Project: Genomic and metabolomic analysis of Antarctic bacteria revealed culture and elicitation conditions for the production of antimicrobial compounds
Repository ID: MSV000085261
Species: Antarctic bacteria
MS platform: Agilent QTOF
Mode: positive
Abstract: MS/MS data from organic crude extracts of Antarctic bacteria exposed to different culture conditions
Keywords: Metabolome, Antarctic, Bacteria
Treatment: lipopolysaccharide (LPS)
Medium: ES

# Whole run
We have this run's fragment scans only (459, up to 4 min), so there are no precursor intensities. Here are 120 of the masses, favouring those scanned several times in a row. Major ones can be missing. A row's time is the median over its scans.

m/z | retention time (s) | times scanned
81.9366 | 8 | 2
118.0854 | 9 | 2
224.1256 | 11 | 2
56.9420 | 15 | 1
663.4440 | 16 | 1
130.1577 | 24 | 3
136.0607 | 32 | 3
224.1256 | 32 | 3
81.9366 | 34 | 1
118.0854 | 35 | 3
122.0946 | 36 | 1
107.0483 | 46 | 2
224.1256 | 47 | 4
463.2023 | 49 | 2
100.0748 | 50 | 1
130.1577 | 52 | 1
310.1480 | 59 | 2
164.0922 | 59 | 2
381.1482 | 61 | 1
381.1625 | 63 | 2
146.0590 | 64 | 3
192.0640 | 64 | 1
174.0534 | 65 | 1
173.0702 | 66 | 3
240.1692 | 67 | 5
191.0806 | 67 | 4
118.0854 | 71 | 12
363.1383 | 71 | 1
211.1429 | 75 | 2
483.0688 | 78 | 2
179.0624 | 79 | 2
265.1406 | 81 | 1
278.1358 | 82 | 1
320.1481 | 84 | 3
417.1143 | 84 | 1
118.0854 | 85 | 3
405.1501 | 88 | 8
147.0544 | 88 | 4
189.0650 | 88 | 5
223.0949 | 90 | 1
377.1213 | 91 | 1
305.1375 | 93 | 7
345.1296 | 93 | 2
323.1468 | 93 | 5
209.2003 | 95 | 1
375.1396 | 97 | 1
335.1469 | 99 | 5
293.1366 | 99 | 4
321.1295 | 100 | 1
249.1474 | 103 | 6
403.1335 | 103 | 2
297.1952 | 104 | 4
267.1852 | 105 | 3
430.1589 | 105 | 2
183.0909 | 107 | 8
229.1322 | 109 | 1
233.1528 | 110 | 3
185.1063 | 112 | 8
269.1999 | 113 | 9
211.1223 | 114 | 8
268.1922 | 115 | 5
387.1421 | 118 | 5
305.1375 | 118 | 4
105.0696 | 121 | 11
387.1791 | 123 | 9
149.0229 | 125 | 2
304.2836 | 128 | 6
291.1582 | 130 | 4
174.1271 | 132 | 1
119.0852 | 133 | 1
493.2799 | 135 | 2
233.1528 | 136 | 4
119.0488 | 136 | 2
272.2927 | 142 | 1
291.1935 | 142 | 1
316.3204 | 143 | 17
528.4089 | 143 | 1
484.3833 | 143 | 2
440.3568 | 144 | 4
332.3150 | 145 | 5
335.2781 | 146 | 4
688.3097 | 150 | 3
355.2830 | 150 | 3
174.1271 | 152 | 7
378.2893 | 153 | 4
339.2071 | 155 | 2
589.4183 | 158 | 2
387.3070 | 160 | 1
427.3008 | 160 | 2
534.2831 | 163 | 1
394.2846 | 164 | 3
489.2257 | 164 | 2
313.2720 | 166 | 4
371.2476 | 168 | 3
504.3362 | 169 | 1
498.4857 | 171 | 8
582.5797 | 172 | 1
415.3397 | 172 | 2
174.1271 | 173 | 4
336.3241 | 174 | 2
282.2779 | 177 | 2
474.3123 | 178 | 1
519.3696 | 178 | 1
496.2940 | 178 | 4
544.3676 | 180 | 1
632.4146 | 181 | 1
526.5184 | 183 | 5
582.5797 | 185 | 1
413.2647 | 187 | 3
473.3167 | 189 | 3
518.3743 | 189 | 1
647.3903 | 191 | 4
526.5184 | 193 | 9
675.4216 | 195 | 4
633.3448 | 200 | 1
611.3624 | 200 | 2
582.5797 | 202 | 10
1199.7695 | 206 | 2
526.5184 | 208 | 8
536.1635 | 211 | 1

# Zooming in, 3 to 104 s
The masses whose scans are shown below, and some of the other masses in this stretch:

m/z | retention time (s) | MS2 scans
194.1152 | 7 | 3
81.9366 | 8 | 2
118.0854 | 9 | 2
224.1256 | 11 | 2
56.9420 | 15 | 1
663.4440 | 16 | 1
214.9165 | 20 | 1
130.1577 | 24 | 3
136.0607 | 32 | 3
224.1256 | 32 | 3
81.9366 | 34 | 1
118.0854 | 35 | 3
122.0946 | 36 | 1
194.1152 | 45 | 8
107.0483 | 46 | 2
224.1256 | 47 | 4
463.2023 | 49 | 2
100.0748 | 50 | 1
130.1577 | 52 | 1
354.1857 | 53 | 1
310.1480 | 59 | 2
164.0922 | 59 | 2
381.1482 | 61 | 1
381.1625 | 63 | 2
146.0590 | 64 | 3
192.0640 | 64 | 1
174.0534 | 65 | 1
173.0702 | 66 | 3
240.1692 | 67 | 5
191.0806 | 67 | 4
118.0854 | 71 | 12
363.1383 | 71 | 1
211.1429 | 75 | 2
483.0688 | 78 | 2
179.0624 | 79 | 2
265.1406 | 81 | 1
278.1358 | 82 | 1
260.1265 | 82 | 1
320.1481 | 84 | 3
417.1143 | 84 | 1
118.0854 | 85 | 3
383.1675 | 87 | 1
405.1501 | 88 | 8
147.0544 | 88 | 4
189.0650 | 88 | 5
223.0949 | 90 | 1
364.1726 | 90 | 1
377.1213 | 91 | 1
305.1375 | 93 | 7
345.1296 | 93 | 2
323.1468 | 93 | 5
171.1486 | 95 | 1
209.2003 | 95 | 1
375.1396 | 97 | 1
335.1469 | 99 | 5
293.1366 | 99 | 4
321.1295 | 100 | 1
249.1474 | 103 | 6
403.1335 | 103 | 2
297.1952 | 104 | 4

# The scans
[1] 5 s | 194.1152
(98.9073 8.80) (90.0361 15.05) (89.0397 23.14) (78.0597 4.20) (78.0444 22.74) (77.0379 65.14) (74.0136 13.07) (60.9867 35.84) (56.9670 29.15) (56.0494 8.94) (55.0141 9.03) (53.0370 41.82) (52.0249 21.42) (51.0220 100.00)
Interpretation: Best ion formula, uncertain: C11H16NO2+.
Peaks:
- 89.0397 = C7H5+
- 77.0379 = C6H5+
- 56.0494 = C3H6N+
- 53.0370 = C4H5+
- 51.0220 = C4H3+

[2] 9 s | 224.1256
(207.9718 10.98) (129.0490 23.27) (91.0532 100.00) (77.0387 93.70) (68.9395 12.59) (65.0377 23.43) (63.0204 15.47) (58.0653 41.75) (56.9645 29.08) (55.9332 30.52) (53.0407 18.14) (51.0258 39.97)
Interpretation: Ion formula C12H18NO3+; adduct and structure open. This scan alone may not settle the call.
Peaks:
- 91.0532 = C7H7+
- 77.0387 = C6H5+
- 65.0377 = C5H5+
- 58.0653 = C3H8N+

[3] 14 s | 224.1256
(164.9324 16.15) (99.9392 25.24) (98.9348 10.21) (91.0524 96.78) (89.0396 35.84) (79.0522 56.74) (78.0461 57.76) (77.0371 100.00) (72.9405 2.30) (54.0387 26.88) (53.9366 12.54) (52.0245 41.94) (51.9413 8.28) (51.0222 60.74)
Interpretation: Ion formula C12H18NO3+; adduct and structure open. This scan alone may not settle the call.
Peaks:
- 91.0524 = C7H7+
- 89.0396 = C7H5+
- 77.0371 = C6H5+
- 51.0222 = C4H3+

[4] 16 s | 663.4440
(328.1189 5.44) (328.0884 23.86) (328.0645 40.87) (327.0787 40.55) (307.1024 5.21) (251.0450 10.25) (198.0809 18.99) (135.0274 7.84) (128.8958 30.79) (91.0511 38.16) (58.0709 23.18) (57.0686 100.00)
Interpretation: Best ion formula, uncertain: C42H64O4P+. This scan alone may not settle the call.

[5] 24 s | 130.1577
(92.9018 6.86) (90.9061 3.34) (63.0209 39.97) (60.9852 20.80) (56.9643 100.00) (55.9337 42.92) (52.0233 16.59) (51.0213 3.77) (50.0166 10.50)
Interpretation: Best ion formula, uncertain: C8H20N+. This scan alone may not settle the call. Some main peaks are unassigned, so the spectrum may be mixed.

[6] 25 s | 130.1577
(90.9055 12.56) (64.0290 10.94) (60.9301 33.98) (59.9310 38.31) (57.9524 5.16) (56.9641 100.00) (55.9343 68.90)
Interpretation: Best ion formula, uncertain: C8H20N+. This scan alone may not settle the call. Some main peaks are unassigned, so the spectrum may be mixed.

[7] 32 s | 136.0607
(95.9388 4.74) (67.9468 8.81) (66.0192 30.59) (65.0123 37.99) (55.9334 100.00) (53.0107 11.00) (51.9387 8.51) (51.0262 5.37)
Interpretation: Ion formula C5H6N5+; adduct and structure open. This scan alone may not settle the call. Some main peaks are unassigned, so the spectrum may be mixed.

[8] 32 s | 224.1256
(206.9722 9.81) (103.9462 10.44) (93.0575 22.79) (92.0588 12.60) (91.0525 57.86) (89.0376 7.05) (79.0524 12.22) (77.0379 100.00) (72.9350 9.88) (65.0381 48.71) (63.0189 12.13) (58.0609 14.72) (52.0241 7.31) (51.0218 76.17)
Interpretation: Best ion formula, uncertain: C12H18NO3+. This scan alone may not settle the call.
Peaks:
- 91.0525 = C7H7+
- 89.0376 = C7H5+
- 79.0524 = C6H7+
- 77.0379 = C6H5+
- 65.0381 = C5H5+
- 51.0218 = C4H3+

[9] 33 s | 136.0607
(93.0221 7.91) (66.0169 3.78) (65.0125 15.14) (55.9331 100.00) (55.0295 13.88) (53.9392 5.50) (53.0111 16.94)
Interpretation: Ion formula C5H6N5+; adduct and structure open. This scan alone may not settle the call. Some main peaks are unassigned, so the spectrum may be mixed.

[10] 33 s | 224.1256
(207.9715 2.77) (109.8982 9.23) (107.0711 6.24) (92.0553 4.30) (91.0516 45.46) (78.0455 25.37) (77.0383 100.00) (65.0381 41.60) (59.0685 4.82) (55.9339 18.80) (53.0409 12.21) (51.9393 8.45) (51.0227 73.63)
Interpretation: Best ion formula, uncertain: C12H18NO3+. This scan alone may not settle the call.
Peaks:
- 107.0711 = C4H11O3+
- 77.0383 = C6H5+
- 65.0381 = C5H5+
- 51.0227 = C4H3+

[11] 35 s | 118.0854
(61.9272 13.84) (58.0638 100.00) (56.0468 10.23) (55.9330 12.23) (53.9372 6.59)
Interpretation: Ion formula C5H12NO2+; adduct and structure open. This scan alone may not settle the call.
Peaks:
- 58.0638 = C3H8N+

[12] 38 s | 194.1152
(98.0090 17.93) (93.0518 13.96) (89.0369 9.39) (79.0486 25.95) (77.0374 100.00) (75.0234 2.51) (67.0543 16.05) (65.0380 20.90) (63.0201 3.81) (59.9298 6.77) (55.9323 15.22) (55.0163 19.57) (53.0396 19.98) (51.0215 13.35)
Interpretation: Best ion formula, uncertain: C11H16NO2+.
Peaks:
- 89.0369 = C7H5+
- 77.0374 = C6H5+
- 67.0543 = C5H7+
- 65.0380 = C5H5+
- 55.0163 = C3H3O+
- 53.0396 = C4H5+
- 51.0215 = C4H3+

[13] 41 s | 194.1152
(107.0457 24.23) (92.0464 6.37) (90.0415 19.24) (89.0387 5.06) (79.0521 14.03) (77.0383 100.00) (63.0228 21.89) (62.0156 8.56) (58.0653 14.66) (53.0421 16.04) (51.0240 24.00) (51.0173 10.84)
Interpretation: Ion formula C11H16NO2+; adduct and structure open. This scan alone may not settle the call.
Peaks:
- 89.0387 = C7H5+
- 77.0383 = C6H5+
- 63.0228 = C5H3+
- 58.0653 = C3H8N+
- 51.0240 = C4H3+
Candidates, with the chance of each:
- (4-carboxyphenyl)methyl-trimethylazanium, C[N+](C)(C)Cc1ccc(C(=O)O)cc1 as [M]+ 0.17
- (3-carboxyphenyl)methyl-trimethylazanium, C[N+](C)(C)Cc1cccc(C(=O)O)c1 as [M]+ 0.07
- 3,4-Methylenedioxy-N-methylamphetamine (MDMA), CNC(C)Cc1ccc2c(c1)OCO2 as [M+H]+ 0.04
- something else 0.72

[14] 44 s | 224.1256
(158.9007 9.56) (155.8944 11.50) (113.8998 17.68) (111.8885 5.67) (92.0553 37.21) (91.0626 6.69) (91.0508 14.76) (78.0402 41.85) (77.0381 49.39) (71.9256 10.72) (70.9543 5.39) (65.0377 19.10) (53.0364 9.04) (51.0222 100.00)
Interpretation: Ion formula C12H18NO3+; adduct and structure open. This scan alone may not settle the call.
Peaks:
- 77.0381 = C6H5+
- 65.0377 = C5H5+
- 51.0222 = C4H3+

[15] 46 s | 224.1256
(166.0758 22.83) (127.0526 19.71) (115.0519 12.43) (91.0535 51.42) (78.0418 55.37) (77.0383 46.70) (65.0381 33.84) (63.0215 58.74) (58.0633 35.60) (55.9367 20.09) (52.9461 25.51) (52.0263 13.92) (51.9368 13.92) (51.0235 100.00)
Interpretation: Ion formula C12H18NO3+; adduct and structure open. This scan alone may not settle the call.
Peaks:
- 127.0526 = C10H7+
- 91.0535 = C7H7+
- 77.0383 = C6H5+
- 65.0381 = C5H5+
- 63.0215 = C5H3+
- 58.0633 = C3H8N+
- 51.0235 = C4H3+

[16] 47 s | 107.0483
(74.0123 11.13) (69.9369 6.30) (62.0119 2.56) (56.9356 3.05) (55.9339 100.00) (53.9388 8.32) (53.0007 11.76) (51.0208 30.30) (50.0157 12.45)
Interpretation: Ion formula C7H7O+; adduct and structure open. This scan alone may not settle the call. Some main peaks are unassigned, so the spectrum may be mixed.

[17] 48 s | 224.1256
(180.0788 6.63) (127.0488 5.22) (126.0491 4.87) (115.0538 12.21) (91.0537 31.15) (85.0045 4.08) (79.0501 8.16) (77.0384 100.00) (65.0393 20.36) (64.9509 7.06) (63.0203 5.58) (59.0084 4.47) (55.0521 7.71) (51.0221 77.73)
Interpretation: Best ion formula, uncertain: C12H18NO3+. This scan alone may not settle the call.
Peaks:
- 115.0538 = C9H7+
- 91.0537 = C7H7+
- 77.0384 = C6H5+
- 65.0393 = C5H5+
- 51.0221 = C4H3+

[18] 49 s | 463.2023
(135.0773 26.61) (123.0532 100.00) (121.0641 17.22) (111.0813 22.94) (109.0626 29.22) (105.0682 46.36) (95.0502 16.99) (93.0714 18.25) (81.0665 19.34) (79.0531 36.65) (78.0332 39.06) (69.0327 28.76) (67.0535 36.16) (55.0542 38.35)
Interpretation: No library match. No formula scored well. Low-mass fragments fit 111.0813 C7H11O+, 95.0502 C6H7O+, 55.0542 C4H7+.

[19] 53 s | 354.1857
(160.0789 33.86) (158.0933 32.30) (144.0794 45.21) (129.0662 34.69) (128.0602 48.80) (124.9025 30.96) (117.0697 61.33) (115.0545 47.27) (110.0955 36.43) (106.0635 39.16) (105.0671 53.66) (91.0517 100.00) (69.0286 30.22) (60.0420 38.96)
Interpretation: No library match. No formula scored well. Low-mass fragments fit 117.0697 C9H9+, 115.0545 C9H7+.

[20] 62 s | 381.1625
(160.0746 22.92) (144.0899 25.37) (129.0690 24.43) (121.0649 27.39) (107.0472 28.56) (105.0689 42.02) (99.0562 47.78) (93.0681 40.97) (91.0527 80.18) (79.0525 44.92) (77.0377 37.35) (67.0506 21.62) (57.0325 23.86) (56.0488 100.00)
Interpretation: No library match. No formula scored well. Low-mass fragments fit 99.0562 C4H7N2O+, 57.0325 C3H5O+, 56.0488 C3H6N+.

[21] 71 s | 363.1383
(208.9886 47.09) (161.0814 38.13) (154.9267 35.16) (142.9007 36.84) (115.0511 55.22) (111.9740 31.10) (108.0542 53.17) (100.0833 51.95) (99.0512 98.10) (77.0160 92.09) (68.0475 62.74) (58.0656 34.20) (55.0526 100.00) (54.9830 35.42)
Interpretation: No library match. No formula scored well. Low-mass fragments fit 58.0656 C3H8N+, 55.0526 C4H7+.

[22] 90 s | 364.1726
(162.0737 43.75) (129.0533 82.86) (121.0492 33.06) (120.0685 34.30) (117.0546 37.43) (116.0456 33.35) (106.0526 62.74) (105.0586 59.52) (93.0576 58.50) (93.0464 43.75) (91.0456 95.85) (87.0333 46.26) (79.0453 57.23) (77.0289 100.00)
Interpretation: Ion formula C19H26NO6+; adduct and structure open. This ion alone may not settle the call. Some main peaks are unassigned, so the spectrum may be mixed.

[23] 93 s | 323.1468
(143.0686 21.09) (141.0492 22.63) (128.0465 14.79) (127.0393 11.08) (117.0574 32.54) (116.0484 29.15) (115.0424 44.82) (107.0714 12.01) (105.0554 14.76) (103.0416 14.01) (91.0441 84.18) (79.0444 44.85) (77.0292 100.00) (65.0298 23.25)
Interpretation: Ion formula C17H23O6+; adduct and structure open. This scan alone may not settle the call. Some main peaks are unassigned, so the spectrum may be mixed.

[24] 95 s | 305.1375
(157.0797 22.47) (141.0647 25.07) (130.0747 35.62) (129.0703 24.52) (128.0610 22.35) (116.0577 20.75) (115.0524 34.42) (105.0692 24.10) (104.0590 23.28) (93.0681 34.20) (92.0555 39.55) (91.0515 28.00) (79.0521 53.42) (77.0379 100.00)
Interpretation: Best ion formula, uncertain: C17H21O5+. Some main peaks are unassigned, so the spectrum may be mixed.

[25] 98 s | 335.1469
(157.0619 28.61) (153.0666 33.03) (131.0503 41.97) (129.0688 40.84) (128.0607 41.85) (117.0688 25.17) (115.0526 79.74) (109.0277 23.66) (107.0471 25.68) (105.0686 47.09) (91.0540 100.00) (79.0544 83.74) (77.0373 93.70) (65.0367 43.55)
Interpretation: Best ion formula, uncertain: C18H23O6+.
Peaks:
- 131.0503 = C9H7O+
- 129.0688 = C10H9+
- 117.0688 = C9H9+
- 115.0526 = C9H7+
- 109.0277 = C6H5O2+
- 105.0686 = C8H9+
- 91.0540 = C7H7+
- 79.0544 = C6H7+
- 77.0373 = C6H5+

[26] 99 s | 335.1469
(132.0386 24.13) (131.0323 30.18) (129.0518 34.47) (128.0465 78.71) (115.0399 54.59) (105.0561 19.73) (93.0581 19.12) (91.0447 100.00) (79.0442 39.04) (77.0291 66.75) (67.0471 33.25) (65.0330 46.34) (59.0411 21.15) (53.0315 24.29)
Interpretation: Best ion formula, uncertain: C18H23O6+. This scan alone may not settle the call. Some main peaks are unassigned, so the spectrum may be mixed.

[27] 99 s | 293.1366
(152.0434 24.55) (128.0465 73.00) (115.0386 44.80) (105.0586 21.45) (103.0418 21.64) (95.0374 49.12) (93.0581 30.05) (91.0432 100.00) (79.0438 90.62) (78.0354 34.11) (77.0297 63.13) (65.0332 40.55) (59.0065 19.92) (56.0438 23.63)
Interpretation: Best ion formula, uncertain: C16H21O5+. This scan alone may not settle the call. Some main peaks are unassigned, so the spectrum may be mixed.

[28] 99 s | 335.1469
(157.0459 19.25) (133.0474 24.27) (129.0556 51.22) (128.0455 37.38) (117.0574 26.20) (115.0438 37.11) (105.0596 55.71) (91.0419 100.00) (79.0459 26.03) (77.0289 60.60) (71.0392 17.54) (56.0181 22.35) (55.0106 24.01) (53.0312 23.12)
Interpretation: Best ion formula, uncertain: C18H23O6+. This scan alone may not settle the call. Some main peaks are unassigned, so the spectrum may be mixed.

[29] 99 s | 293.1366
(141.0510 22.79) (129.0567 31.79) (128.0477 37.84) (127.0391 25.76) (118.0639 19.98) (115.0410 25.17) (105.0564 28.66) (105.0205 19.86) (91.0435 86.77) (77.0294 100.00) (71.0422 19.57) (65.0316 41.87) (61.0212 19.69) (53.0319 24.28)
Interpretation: Best ion formula, uncertain: C16H21O5+. This scan alone may not settle the call. Some main peaks are unassigned, so the spectrum may be mixed.

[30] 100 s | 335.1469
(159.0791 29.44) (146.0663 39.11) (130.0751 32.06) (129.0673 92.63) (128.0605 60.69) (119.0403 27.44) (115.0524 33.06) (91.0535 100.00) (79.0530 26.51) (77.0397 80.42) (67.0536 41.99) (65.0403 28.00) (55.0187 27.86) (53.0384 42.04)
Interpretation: Ion C18H23O6+, likely [M+H]+ of C18H22O6; structure open. This scan alone may not settle the call.
Peaks:
- 159.0791 = C11H11O+
- 115.0524 = C9H7+
- 91.0535 = C7H7+
- 79.0530 = C6H7+
- 77.0397 = C6H5+
- 67.0536 = C5H7+
- 55.0187 = C3H3O+
- 53.0384 = C4H5+

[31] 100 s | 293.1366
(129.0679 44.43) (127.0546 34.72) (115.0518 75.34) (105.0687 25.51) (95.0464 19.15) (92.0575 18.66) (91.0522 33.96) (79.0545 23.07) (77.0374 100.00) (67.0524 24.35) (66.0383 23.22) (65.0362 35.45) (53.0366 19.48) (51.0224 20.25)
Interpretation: Ion C16H21O5+, likely [M+H]+ of C16H20O5; structure open. Some main peaks are unassigned, so the spectrum may be mixed.

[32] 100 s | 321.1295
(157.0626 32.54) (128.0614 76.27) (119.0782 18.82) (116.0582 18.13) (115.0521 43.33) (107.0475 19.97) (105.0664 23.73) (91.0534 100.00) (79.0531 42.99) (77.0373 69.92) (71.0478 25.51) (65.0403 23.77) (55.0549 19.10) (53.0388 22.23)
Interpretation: Ion C17H21O6+, likely [M+H]+ of C17H20O6; structure open. This scan alone may not settle the call.
Peaks:
- 107.0475 = C7H7O+
- 91.0534 = C7H7+
- 79.0531 = C6H7+
- 77.0373 = C6H5+
- 71.0478 = C4H7O+
- 55.0549 = C4H7+
- 53.0388 = C4H5+

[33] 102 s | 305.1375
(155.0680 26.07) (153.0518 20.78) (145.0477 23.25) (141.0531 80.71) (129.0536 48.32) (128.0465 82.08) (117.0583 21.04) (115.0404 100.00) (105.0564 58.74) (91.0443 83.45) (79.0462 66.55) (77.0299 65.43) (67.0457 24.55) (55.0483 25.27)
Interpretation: Ion formula C17H21O5+; adduct and structure open. This scan alone may not settle the call. Some main peaks are unassigned, so the spectrum may be mixed.

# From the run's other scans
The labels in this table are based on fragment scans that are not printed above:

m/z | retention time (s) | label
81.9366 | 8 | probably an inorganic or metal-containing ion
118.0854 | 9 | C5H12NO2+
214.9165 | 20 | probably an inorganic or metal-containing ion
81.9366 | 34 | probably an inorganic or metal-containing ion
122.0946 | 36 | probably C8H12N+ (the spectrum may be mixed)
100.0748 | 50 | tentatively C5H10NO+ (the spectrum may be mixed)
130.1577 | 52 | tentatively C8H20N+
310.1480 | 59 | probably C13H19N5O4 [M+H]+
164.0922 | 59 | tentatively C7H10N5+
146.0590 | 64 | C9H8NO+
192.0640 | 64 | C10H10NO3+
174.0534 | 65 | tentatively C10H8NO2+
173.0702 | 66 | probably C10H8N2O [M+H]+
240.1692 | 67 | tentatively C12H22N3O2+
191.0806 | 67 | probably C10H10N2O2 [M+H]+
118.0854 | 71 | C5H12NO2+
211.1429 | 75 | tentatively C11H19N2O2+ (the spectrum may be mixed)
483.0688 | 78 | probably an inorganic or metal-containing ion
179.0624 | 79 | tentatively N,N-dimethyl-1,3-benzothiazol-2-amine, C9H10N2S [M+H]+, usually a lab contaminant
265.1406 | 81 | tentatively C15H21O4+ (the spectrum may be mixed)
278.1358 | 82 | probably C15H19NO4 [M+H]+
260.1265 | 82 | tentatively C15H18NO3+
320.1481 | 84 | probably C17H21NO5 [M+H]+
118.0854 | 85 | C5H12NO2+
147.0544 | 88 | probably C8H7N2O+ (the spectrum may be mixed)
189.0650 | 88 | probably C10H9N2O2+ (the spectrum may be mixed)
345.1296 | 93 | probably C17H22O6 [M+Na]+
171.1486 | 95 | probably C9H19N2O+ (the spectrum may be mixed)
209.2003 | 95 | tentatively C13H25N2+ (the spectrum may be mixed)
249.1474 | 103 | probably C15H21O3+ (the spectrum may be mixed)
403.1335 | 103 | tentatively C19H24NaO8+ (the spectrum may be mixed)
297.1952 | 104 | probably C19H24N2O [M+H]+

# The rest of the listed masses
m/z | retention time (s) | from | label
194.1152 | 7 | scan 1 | tentatively C11H16NO2+
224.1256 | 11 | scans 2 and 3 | probably C12H18NO3+
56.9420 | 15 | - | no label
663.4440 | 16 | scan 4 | tentatively C42H64O4P+
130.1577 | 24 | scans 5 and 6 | tentatively C8H20N+ (the spectrum may be mixed)
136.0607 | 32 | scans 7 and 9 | probably C5H6N5+ (the spectrum may be mixed)
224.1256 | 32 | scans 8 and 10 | tentatively C12H18NO3+
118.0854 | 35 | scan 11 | probably C5H12NO2+
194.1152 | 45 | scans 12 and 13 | tentatively C11H16NO2+
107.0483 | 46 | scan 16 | probably C7H7O+ (the spectrum may be mixed)
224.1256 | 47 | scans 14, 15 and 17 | probably C12H18NO3+
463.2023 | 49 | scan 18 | no label
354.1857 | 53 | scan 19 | no label
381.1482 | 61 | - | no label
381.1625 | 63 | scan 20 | no label
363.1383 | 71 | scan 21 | no label
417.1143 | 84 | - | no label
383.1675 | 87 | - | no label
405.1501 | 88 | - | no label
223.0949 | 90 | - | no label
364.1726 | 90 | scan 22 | probably C19H26NO6+ (the spectrum may be mixed)
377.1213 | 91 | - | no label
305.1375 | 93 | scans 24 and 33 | tentatively C17H21O5+ (the spectrum may be mixed)
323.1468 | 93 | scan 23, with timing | probably [M+H]+ of the molecule that gives 345.1296 (C17H22O6)
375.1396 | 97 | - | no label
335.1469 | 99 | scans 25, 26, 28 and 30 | probably C18H22O6 [M+H]+
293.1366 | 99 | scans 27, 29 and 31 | probably C16H20O5 [M+H]+ (the spectrum may be mixed)
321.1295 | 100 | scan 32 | probably C17H20O6 [M+H]+

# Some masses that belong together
- At 93 s, 2 masses probably come from one molecule, C17H22O6: 345.1296 [M+Na]+ and 323.1468 [M+H]+.